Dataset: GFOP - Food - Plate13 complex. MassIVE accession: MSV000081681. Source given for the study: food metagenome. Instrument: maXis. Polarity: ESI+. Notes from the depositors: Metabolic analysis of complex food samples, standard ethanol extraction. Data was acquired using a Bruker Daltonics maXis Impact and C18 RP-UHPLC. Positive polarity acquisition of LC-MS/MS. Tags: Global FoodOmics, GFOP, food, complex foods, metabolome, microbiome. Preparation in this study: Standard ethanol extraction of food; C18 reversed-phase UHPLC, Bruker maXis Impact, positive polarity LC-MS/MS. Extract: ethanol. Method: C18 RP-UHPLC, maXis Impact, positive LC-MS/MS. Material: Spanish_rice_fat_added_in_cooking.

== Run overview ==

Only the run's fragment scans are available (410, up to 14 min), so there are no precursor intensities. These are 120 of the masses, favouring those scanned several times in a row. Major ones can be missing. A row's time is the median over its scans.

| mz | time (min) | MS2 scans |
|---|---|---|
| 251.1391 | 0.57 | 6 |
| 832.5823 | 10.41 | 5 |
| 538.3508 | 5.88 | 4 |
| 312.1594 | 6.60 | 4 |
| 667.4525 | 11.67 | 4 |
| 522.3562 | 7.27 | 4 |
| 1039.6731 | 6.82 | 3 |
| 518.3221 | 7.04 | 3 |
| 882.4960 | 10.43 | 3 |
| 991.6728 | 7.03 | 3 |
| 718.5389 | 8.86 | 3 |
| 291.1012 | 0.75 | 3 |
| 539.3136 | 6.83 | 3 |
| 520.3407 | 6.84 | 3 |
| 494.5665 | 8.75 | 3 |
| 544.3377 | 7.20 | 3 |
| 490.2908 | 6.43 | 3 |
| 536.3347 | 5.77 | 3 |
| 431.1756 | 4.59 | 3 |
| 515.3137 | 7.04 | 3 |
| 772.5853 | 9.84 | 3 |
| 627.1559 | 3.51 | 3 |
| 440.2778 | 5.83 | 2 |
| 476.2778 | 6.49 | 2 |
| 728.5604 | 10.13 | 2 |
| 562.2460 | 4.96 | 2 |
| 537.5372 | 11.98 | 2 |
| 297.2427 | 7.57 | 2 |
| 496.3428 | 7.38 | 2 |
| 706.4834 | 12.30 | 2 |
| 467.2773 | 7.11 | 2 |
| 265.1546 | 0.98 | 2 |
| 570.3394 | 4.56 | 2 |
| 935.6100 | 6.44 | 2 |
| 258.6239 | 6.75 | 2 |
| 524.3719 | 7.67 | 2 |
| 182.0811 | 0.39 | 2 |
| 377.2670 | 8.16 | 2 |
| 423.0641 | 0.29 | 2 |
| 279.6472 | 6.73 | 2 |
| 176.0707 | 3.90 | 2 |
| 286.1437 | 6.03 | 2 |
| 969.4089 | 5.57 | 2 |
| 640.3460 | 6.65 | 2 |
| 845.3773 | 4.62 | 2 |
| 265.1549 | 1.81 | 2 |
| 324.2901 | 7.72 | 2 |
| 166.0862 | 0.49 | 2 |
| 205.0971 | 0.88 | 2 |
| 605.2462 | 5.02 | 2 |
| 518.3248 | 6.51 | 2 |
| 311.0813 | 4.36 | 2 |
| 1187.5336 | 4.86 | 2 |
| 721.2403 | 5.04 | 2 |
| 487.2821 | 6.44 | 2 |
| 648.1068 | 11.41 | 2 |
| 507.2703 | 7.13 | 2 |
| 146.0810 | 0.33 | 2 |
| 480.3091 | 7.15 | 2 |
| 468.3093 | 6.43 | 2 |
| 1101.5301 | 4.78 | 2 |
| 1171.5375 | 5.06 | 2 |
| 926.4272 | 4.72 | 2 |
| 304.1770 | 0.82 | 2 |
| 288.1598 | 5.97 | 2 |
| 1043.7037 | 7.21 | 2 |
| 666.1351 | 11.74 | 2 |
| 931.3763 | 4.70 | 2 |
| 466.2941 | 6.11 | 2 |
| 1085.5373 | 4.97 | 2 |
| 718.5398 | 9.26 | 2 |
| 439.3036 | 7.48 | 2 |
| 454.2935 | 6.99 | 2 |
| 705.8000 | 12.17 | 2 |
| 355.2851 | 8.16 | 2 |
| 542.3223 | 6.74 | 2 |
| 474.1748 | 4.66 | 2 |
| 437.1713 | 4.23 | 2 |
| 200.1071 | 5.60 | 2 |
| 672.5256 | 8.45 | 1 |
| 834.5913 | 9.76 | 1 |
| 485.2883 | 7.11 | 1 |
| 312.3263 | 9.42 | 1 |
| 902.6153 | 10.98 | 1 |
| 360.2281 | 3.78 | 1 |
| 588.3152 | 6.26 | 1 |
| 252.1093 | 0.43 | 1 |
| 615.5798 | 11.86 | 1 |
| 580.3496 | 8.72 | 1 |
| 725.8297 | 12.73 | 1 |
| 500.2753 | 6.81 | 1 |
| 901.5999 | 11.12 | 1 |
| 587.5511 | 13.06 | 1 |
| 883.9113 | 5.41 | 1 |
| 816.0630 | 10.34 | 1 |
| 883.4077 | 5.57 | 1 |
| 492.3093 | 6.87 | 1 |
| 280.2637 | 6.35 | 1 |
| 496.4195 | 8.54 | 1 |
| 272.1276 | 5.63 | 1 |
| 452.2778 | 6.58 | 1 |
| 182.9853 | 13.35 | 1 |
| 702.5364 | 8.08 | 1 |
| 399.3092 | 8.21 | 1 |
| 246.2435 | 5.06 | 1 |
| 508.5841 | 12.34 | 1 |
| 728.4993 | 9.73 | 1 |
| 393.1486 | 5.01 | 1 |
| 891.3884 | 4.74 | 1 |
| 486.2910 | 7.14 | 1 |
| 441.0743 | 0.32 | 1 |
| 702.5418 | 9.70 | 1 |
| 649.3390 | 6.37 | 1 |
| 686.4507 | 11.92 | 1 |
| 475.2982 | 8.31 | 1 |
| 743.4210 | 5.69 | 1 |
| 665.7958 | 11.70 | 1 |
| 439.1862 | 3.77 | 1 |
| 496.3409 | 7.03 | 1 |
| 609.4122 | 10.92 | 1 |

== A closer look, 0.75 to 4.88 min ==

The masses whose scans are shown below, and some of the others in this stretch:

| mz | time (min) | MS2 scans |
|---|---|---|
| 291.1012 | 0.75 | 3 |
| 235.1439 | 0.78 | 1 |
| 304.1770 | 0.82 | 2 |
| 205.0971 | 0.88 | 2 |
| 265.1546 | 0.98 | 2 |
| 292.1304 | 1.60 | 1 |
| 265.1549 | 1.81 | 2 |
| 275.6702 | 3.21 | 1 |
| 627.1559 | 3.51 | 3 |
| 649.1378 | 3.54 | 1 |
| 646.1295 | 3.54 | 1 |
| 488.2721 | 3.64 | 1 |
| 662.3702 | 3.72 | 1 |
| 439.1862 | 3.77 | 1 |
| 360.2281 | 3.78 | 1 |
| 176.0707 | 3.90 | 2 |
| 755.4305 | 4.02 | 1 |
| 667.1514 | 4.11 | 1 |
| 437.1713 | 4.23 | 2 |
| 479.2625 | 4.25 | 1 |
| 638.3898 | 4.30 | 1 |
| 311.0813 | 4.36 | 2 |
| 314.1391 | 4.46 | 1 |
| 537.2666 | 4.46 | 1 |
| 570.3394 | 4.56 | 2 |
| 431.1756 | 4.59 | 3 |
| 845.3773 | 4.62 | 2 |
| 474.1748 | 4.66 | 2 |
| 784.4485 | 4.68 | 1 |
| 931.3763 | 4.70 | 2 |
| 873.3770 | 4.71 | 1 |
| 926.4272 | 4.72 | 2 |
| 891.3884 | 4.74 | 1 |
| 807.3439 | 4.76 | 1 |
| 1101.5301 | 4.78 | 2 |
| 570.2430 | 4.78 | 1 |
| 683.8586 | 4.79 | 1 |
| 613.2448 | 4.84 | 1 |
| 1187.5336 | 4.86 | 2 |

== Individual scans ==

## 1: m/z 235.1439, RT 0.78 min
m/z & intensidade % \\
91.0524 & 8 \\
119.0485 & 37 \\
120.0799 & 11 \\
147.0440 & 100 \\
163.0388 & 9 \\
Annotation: Tentatively Coumaroyl putrescin, NCCCCNC(=O)C=Cc1ccc(O)cc1 (C13H18N2O2, [M+H]+). Likely class: Cinnamic acids and derivatives.
Ranked candidates for C13H18N2O2 [M+H]+:
  Coumaroyl putrescin, NCCCCNC(=O)C=Cc1ccc(O)cc1: 57%
  none of these: 43%
Fragment ions:
  119.0485 C8H7O+
  120.0799 C8H10N+
  147.0440 C9H7O2+ (C4H12N2 lost)

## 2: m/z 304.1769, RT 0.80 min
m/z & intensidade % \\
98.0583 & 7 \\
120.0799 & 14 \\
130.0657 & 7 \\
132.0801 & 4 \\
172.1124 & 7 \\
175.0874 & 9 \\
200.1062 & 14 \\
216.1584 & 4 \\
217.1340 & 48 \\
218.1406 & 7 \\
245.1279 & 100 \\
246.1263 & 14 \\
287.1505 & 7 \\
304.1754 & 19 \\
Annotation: Likely N=C(N)NCCCC1NC(=O)C(Cc2ccccc2)NC1=O or a close isomer (C15H21N5O2, [M+H]+). Likely class: Carboxylic acids and derivatives.
Fragment ions:
  120.0799 C8H10N+
  130.0657 C9H8N+
  132.0801 C9H10N+
  172.1124 C12H14N+
  175.0874 C10H11N2O+
  200.1062 C13H14NO+
  217.1340 C13H17N2O+ (C2H5N3O lost)
  218.1406 C11H16N5+ (C4H6O2 lost)
  245.1279 C14H17N2O2+ (CH5N3 lost)
  287.1505 C15H19N4O2+ (NH3 lost)
  304.1754 C15H22N5O2+ (precursor)

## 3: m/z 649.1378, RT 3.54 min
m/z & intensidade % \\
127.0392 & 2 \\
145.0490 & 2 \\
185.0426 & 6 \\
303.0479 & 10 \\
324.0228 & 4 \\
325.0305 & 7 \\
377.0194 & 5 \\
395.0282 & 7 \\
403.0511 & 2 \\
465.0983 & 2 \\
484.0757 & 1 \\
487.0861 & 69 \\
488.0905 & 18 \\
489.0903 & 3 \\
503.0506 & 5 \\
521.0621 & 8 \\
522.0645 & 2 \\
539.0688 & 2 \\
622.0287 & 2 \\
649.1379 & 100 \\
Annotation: Tentatively q-Gal-glu, O=c1c(OC2OC(CO)C(O)C(O)C2O)c(-c2ccc(O)c(O)c2)oc2cc(OC3OC(CO)C(O)C(O)C3O)cc(O)c12 or a related isomer (C27H30O17, [M+Na]+). Likely class: Flavonoids.
Ranked candidates for C27H30O17 [M+Na]+:
  q-Gal-glu, O=c1c(OC2OC(CO)C(O)C(O)C2O)c(-c2ccc(O)c(O)c2)oc2cc(OC3OC(CO)C(O)C(O)C3O)cc(O)c12: 10%
  none of these: 90%
Fragment ions:
  185.0426 C6H10NaO5+
  303.0479 C13H12NaO7+
  325.0305 C15H10NaO7+
  649.1379 C27H30NaO17+ (precursor)

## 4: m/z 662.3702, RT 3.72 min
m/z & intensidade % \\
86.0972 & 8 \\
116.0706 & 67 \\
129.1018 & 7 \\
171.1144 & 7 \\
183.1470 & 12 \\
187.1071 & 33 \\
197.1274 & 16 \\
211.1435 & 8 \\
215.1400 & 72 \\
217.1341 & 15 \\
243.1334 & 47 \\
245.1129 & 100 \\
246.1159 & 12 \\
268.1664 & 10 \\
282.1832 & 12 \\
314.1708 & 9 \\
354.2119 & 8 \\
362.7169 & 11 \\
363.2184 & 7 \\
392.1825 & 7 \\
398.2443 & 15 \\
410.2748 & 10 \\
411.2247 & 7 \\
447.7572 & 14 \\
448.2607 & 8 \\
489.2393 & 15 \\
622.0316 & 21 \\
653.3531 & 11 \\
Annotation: By mass alone: 116.0706 C5H10NO2+.

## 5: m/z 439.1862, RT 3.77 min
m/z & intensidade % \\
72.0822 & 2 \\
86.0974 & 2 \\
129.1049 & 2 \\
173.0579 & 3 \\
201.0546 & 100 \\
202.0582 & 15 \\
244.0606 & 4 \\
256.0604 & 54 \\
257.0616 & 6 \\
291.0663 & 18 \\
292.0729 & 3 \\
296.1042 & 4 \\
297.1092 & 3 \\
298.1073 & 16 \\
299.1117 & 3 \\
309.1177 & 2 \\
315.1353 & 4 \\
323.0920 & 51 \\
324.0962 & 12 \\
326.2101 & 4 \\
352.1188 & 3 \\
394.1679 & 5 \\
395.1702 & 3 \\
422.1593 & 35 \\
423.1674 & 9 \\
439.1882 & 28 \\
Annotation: Likely formula C24H26N2O6 ([M+H]+, ion C24H27N2O6+).
Fragment ions:
  201.0546 C12H9O3+
  244.0606 C13H10NO4+
  256.0604 C14H10NO4+
  291.0663 C18H11O4+
  298.1073 C17H16NO4+
  323.0920 C19H15O5+
  422.1593 C24H24NO6+ (NH3 lost)
  439.1882 C24H27N2O6+ (precursor)

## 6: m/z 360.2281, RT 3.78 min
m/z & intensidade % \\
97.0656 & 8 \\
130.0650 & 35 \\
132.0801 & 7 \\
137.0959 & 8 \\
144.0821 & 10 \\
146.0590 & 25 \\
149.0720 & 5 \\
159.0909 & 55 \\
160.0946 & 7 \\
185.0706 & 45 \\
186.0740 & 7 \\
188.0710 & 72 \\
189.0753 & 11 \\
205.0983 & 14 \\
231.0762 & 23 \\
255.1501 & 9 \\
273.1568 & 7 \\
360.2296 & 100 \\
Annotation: By mass alone: 159.0909 C10H11N2+, 137.0959 C9H13O+, 132.0801 C9H10N+, 130.0650 C9H8N+. Ranked ion formulas (unconfirmed): C16H36NNaO4P+, score 0.13.

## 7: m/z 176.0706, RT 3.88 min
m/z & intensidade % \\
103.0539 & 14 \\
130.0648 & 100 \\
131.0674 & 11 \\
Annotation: [M+H]+ of C10H9NO2, probably Indole-3-acetic acid, O=C(O)Cc1c[nH]c2ccccc12. Likely class: Indoles and derivatives.
Ranked candidates for C10H9NO2 [M+H]+:
  Indole-3-acetic acid, O=C(O)Cc1c[nH]c2ccccc12: 71%
  none of these: 29%
Fragment ions:
  103.0539 C8H7+ (C2H3NO2 lost)
  130.0648 C9H8N+ indolylmethyl (quinolinium)

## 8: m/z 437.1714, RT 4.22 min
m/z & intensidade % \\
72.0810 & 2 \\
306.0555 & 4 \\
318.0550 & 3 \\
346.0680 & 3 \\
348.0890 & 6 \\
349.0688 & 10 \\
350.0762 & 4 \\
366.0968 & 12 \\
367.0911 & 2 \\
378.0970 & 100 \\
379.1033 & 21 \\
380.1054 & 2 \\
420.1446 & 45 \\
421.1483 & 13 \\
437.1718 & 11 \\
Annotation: Precursor loses NH3 to 420.1446, C3H9N to 378.0970. Ranked ion formulas (unconfirmed): C24H25N2O6+, score 0.90; C16H29N4O8S+, score 0.09. Under C24H25N2O6+: assigned product ions: 420.1446 C24H22NO6+, 378.0970 C21H16NO6+, 366.0968 C20H16NO6+, 349.0688 C20H13O6+.

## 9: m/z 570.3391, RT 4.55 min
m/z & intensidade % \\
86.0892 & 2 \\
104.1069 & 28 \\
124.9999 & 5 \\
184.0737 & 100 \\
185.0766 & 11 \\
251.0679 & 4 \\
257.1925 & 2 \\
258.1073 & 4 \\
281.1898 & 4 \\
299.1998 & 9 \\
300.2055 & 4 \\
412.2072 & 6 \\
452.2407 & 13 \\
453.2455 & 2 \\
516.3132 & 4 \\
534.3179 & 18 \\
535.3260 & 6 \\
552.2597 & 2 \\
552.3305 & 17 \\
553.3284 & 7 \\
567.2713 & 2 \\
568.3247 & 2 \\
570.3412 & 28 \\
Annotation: Tentatively the lipid LPC 18:1;O3 (C26H52NO10P, [M+H]+).
Fragment ions:
  104.1069 C5H14NO+
  124.9999 C2H6O4P+
  184.0737 C5H15NO4P+
  299.1998 C20H27O2+
  412.2072 C17H35NO8P+
  452.2407 C20H39NO8P+
  534.3179 C26H49NO8P+ (2 H2O lost)
  552.3305 C26H51NO9P+ (H2O lost)
  570.3412 C26H53NO10P+ (precursor)

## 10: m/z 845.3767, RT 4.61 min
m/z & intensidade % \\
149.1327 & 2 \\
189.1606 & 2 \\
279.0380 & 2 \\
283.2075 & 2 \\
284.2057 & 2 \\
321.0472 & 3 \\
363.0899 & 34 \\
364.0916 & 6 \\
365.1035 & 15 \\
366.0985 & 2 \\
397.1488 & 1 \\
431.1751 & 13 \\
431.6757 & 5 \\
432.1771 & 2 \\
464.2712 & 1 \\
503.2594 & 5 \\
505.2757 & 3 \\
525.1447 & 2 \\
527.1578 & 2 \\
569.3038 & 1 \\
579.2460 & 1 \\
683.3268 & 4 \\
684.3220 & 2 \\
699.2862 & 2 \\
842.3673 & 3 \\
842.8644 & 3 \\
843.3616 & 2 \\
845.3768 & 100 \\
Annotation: Tentative composition C38H62NaO19+.
Fragment ions:
  149.1327 C11H17+
  363.0899 C12H20NaO11+
  365.1035 C12H22NaO11+
  503.2594 C26H40NaO8+
  505.2757 C26H42NaO8+
  699.2862 C31H48NaO16+
  845.3768 C38H62NaO19+ (precursor)

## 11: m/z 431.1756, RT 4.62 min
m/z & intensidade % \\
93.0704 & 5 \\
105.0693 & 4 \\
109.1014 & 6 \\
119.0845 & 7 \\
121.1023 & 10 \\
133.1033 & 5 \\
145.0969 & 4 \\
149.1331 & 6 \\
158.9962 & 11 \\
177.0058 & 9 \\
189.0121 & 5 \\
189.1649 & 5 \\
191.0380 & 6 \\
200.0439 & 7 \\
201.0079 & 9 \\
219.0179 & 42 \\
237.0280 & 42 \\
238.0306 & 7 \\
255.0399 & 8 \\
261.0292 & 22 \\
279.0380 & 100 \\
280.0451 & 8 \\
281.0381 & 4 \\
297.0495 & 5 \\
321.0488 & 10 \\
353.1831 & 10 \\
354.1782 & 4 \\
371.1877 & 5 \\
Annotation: By mass alone: 149.1331 C11H17+, 109.1014 C8H13+, 93.0704 C7H9+.

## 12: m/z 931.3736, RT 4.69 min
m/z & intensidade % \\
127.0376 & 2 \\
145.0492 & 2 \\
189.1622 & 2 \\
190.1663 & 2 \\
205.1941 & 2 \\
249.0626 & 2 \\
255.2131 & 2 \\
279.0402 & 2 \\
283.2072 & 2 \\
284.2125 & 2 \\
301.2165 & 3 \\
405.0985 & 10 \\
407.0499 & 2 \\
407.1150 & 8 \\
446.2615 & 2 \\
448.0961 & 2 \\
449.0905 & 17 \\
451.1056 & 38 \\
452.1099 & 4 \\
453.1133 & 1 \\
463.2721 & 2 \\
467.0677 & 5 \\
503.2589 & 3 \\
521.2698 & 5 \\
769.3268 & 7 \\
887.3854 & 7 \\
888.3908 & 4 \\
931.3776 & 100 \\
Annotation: Tentative composition C41H64NaO22+.
Fragment ions:
  145.0492 C6H9O4+
  205.1941 C15H25+
  301.2165 C20H29O2+
  405.0985 C14H22NaO12+
  407.1150 C14H24NaO12+
  451.1056 C15H24NaO14+
  521.2698 C26H42NaO9+
  887.3854 C40H64NaO20+ (CO2 lost)
  931.3776 C41H64NaO22+ (precursor)

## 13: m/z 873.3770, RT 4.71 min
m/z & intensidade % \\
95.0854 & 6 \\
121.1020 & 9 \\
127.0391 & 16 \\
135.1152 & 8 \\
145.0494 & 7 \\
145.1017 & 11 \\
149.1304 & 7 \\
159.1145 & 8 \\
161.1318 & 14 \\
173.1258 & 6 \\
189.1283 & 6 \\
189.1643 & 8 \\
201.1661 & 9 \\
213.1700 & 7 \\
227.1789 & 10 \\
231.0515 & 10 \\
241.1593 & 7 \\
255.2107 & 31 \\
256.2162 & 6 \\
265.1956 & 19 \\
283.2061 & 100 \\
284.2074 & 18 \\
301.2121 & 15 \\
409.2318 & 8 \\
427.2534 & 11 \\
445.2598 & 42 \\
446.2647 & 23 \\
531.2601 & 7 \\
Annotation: Tentative composition C41H61O20+.
Fragment ions:
  95.0854 C7H11+
  121.1020 C9H13+
  127.0391 C6H7O3+
  145.0494 C6H9O4+
  145.1017 C11H13+
  161.1318 C12H17+
  189.1643 C14H21+
  227.1789 C17H23+
  241.1593 C17H21O+
  255.2107 C19H27+
  265.1956 C20H25+
  283.2061 C20H27O+
  427.2534 C19H39O10+
  445.2598 C26H37O6+
  446.2647 C26H38O6+•
  531.2601 C29H39O9+

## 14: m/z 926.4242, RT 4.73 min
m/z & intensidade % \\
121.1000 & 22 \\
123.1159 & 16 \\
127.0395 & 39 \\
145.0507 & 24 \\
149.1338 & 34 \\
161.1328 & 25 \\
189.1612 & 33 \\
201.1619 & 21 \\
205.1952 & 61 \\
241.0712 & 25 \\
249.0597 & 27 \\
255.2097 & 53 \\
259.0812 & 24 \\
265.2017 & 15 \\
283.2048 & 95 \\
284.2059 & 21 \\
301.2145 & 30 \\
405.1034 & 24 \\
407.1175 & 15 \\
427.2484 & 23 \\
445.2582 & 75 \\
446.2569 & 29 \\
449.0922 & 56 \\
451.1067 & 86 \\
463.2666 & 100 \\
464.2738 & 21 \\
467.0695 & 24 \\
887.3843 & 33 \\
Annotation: Tentative composition C41H68NO22+.
Fragment ions:
  123.1159 C9H15+
  127.0395 C6H7O3+
  161.1328 C12H17+
  205.1952 C15H25+
  241.0712 C11H13O6+
  249.0597 C9H13O8+
  255.2097 C19H27+
  259.0812 C11H15O7+
  265.2017 C13H29O5+
  283.2048 C20H27O+
  301.2145 C20H29O2+
  405.1034 C16H21O12+
  407.1175 C16H23O12+
  427.2484 C26H35O5+
  445.2582 C26H37O6+
  449.0922 C17H21O14+
  451.1067 C17H23O14+
  463.2666 C26H39O7+

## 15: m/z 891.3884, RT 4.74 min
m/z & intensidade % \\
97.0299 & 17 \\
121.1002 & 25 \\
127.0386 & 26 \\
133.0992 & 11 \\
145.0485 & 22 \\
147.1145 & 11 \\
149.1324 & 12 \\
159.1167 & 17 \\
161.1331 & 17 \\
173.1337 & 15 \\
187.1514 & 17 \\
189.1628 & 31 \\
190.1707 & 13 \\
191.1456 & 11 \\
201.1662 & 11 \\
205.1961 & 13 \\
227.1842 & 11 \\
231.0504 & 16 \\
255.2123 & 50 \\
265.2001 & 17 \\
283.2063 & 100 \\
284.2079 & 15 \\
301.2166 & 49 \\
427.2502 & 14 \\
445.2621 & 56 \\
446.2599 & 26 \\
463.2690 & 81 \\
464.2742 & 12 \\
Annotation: Tentatively C=C1CC23CCC4C(C)(C(=O)OC5OC(COC(=O)CC(=O)O)C(O)C(O)C5O)CCCC4(C)C2CCC1(OC1OC(CO)C(O)C(O)C1OC1OC(CO)C(O)C(O)C1O)C3 or a related isomer (C41H62O21, [M+H]+). Likely class: Prenol lipids.
Ranked candidates for C41H62O21 [M+H]+:
  C=C1CC23CCC4C(C)(C(=O)OC5OC(COC(=O)CC(=O)O)C(O)C(O)C5O)CCCC4(C)C2CCC1(OC1OC(CO)C(O)C(O)C1OC1OC(CO)C(O)C(O)C1O)C3: 17%
  C=C1CC23CCC4C(C)(C(=O)OC5OC(CO)C(O)C(O)C5O)CCCC4(C)C2CCC1(OC1OC(CO)C(O)C(O)C1OC1OC(COC(=O)CC(=O)O)C(O)C(O)C1O)C3: 8%
  none of these: 75%
Fragment ions:
  121.1002 C9H13+
  127.0386 C6H7O3+
  145.0485 C6H9O4+
  149.1324 C11H17+
  159.1167 C12H15+
  161.1331 C12H17+
  189.1628 C14H21+
  190.1707 C14H22+•
  231.0504 C9H11O7+
  265.2001 C13H29O5+
  283.2063 C20H27O+
  301.2166 C20H29O2+
  445.2621 C19H41O11+
  446.2599 C33H34O+•
  463.2690 C26H39O7+

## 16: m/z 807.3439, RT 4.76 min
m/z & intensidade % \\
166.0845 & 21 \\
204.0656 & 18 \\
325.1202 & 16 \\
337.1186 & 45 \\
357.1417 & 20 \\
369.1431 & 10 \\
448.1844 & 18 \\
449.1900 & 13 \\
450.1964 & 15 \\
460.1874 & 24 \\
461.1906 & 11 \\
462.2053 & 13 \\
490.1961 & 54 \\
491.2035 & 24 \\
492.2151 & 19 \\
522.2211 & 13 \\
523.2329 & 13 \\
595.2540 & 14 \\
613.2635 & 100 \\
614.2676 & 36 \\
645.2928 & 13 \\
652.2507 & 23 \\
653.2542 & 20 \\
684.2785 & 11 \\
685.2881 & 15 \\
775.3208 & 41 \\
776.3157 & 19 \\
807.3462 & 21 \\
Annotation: Tentatively C=CC1=C(C)C(Cc2[nH]c(C3c4[nH]c(Cc5[nH]c(C=O)c(C)c5CCOC5OC(CO)C(O)C(O)C5O)c(C)c4C(=O)C3C(=O)OC)c(CCC(=O)O)c2C)NC1=O or a related isomer (C41H50N4O13, [M+H]+). Likely class: Tetrapyrroles and derivatives.
Fragment ions:
  166.0845 C7H10N4O+•
  204.0656 C11H10NO3+
  325.1202 C21H15N3O+•
  369.1431 C20H21N2O5+
  449.1900 C22H29N2O8+
  450.1964 C19H32NO11+
  460.1874 C26H26N3O5+
  462.2053 C31H28NO3+
  490.1961 C27H28N3O6+
  491.2035 C24H31N2O9+
  522.2211 C28H32N3O7+
  645.2928 C35H41N4O8+
  653.2542 C33H39N3O11+•
  775.3208 C40H47N4O12+ (CH4O lost)
  807.3462 C41H51N4O13+ (precursor)

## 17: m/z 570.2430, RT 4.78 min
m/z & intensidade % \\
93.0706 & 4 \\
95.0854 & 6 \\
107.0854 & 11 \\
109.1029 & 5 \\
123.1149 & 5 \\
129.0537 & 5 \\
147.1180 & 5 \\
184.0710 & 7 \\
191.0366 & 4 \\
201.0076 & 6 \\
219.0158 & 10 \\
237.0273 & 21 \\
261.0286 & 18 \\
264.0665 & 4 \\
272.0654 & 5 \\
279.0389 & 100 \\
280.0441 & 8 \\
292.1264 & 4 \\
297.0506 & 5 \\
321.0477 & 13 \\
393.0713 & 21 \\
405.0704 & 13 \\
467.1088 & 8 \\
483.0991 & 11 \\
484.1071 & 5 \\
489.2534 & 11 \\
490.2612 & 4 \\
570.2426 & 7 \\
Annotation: By mass alone: 107.0854 C8H11+, 95.0854 C7H11+.

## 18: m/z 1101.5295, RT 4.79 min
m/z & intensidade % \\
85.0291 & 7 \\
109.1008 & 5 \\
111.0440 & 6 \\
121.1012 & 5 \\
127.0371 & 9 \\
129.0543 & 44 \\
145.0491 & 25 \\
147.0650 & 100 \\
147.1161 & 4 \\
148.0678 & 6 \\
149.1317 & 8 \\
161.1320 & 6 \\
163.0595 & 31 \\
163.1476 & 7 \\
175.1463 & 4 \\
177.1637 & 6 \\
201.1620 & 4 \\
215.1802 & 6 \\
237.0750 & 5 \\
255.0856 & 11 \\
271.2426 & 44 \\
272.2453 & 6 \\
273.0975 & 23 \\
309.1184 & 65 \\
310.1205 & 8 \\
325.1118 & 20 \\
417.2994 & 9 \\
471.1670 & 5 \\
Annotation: Likely formula C50H84O26 ([M+H]+, ion C50H85O26+). Likely class: Prenol lipids.
Ranked candidates for C50H84O26 [M+H]+:
  C=CC(C)(CCC=C(C)CCC=C(C)CCC=C(C)COC1OC(COC2OC(C)C(O)C(O)C2O)C(O)C(O)C1OC1OC(CO)C(O)C(O)C1O)OC1OC(CO)C(O)C(O)C1OC1OC(CO)C(O)C(O)C1O: 20%
  Capsianoside III, C=CC(C)(CCC=C(C)CCC=C(C)CCC=C(C)COC1OC(CO)C(O)C(O)C1OC1OC(COC2OC(C)C(O)C(O)C2O)C(O)C(O)C1O)OC1OC(CO)C(O)C(O)C1OC1OC(CO)C(O)C(O)C1O: 17%
  C=CC(C)(CCC=C(C)CCC=C(C)CCC=C(C)COC1OC(COC2OC(C)C(O)C(O)C2O)C(O)C(O)C1OC1OC(CO)C(O)C(O)C1O)OC1OC(CO)C(OC2OC(CO)C(O)C(O)C2O)C(O)C1O: 5%
  C=CC(C)(CCC=C(C)CCC=C(C)C(O)CC=C(C)COC1OC(COC2OC(C)C(O)C(O)C2O)C(OC2OC(C)C(O)C(O)C2O)C(O)C1O)OC1OC(CO)C(O)C(O)C1OC1OC(CO)C(O)C(O)C1O: 4%
  none of these: 54%
Fragment ions:
  85.0291 C4H5O2+
  109.1008 C8H13+
  111.0440 C6H7O2+
  121.1012 C9H13+
  129.0543 C6H9O3+
  145.0491 C6H9O4+
  147.0650 C6H11O4+
  149.1317 C11H17+
  161.1320 C12H17+
  163.0595 C6H11O5+
  163.1476 C12H19+
  177.1637 C13H21+
  215.1802 C16H23+
  237.0750 C12H13O5+
  255.0856 C12H15O6+
  271.2426 C20H31+
  273.0975 C12H17O7+
  309.1184 C12H21O9+
  325.1118 C12H21O10+
  417.2994 C26H41O4+

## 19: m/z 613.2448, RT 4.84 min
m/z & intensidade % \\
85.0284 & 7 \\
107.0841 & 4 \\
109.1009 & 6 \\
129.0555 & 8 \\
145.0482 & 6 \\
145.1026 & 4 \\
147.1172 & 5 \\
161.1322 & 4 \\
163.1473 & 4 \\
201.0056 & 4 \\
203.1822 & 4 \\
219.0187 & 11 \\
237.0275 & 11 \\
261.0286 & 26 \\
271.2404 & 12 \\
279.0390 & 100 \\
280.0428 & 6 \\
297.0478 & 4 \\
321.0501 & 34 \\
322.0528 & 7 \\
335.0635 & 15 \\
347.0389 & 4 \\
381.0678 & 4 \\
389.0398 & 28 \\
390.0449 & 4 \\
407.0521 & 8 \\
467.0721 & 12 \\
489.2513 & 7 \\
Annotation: By mass alone: 147.1172 C11H15+, 109.1009 C8H13+, 85.0284 C4H5O2+.

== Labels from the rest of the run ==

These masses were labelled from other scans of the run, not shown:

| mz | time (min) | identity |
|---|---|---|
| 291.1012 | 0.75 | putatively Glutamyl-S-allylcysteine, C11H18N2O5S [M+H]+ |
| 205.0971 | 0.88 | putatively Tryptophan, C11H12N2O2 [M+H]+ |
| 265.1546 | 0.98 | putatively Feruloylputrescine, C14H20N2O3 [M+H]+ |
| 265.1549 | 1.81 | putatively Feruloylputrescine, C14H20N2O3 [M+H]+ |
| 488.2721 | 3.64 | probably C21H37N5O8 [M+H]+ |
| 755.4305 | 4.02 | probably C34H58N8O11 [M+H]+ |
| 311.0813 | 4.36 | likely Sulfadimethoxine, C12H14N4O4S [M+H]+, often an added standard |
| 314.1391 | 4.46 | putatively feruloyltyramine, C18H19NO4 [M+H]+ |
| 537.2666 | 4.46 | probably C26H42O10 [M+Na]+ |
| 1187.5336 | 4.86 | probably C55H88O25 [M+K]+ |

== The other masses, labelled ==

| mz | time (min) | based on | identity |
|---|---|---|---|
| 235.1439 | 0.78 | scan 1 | tentatively Coumaroyl putrescin, C13H18N2O2 [M+H]+ |
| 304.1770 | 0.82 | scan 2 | likely N=C(N)NCCCC1NC(=O)C(Cc2ccccc2)NC1=O or an isomer, C15H21N5O2 [M+H]+ |
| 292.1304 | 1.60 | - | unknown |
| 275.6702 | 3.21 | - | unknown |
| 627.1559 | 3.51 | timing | probably [M+H]+ of the molecule that gives 649.1378 (tentatively q-Gal-glu or an isomer) |
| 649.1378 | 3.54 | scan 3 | tentatively q-Gal-glu or an isomer, C27H30O17 [M+Na]+ |
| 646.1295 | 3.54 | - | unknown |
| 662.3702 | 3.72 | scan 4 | unknown |
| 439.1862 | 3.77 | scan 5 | probably C24H26N2O6 [M+H]+ |
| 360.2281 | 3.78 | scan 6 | unknown |
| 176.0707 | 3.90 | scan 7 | likely Indole-3-acetic acid, C10H9NO2 [M+H]+ |
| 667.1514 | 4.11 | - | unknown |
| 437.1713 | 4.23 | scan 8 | unknown |
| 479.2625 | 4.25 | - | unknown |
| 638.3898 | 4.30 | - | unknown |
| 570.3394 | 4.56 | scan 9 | tentatively LPC 18:1;O3, C26H52NO10P [M+H]+ |
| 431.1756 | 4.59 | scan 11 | unknown |
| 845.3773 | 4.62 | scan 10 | tentatively C38H62NaO19+ |
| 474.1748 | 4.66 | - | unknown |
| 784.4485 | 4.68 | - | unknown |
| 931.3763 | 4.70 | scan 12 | tentatively C41H64NaO22+ |
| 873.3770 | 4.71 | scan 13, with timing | probably [M+H-H2O]+ of the molecule that gives 891.3884 (C41H62O21) |
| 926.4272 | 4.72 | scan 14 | tentatively C41H68NO22+ |
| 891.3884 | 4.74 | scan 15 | tentatively C=C1CC23CCC4C(C)(C(=O)OC5OC(COC(=O)CC(=O)O)C(O)C(O)C5O)CCCC4(C)C2CCC1(OC1OC(CO)C(O)C(O)C1OC1OC(CO)C(O)C(O)C1O)C3 or an isomer, C41H62O21 [M+H]+ |
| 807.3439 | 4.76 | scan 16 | tentatively C=CC1=C(C)C(Cc2[nH]c(C3c4[nH]c(Cc5[nH]c(C=O)c(C)c5CCOC5OC(CO)C(O)C(O)C5O)c(C)c4C(=O)C3C(=O)OC)c(CCC(=O)O)c2C)NC1=O or an isomer, C41H50N4O13 [M+H]+ |
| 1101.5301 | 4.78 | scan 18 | probably C50H84O26 [M+H]+ |
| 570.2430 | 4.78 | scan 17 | unknown |
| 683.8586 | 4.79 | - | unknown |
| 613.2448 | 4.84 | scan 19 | unknown |

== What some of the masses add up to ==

- At 3.54 min, 2 masses probably come from one molecule, tentatively q-Gal-glu or an isomer (C27H30O17): 649.1378 [M+Na]+ and 627.1559 [M+H]+.
- At 4.74 min, 2 masses probably come from one molecule, tentatively C=C1CC23CCC4C(C)(C(=O)OC5OC(COC(=O)CC(=O)O)C(O)C(O)C5O)CCCC4(C)C2CCC1(OC1OC(CO)C(O)C(O)C1OC1OC(CO)C(O)C(O)C1O)C3 or an isomer (C41H62O21): 891.3884 [M+H]+ and 873.3770 [M+H-H2O]+.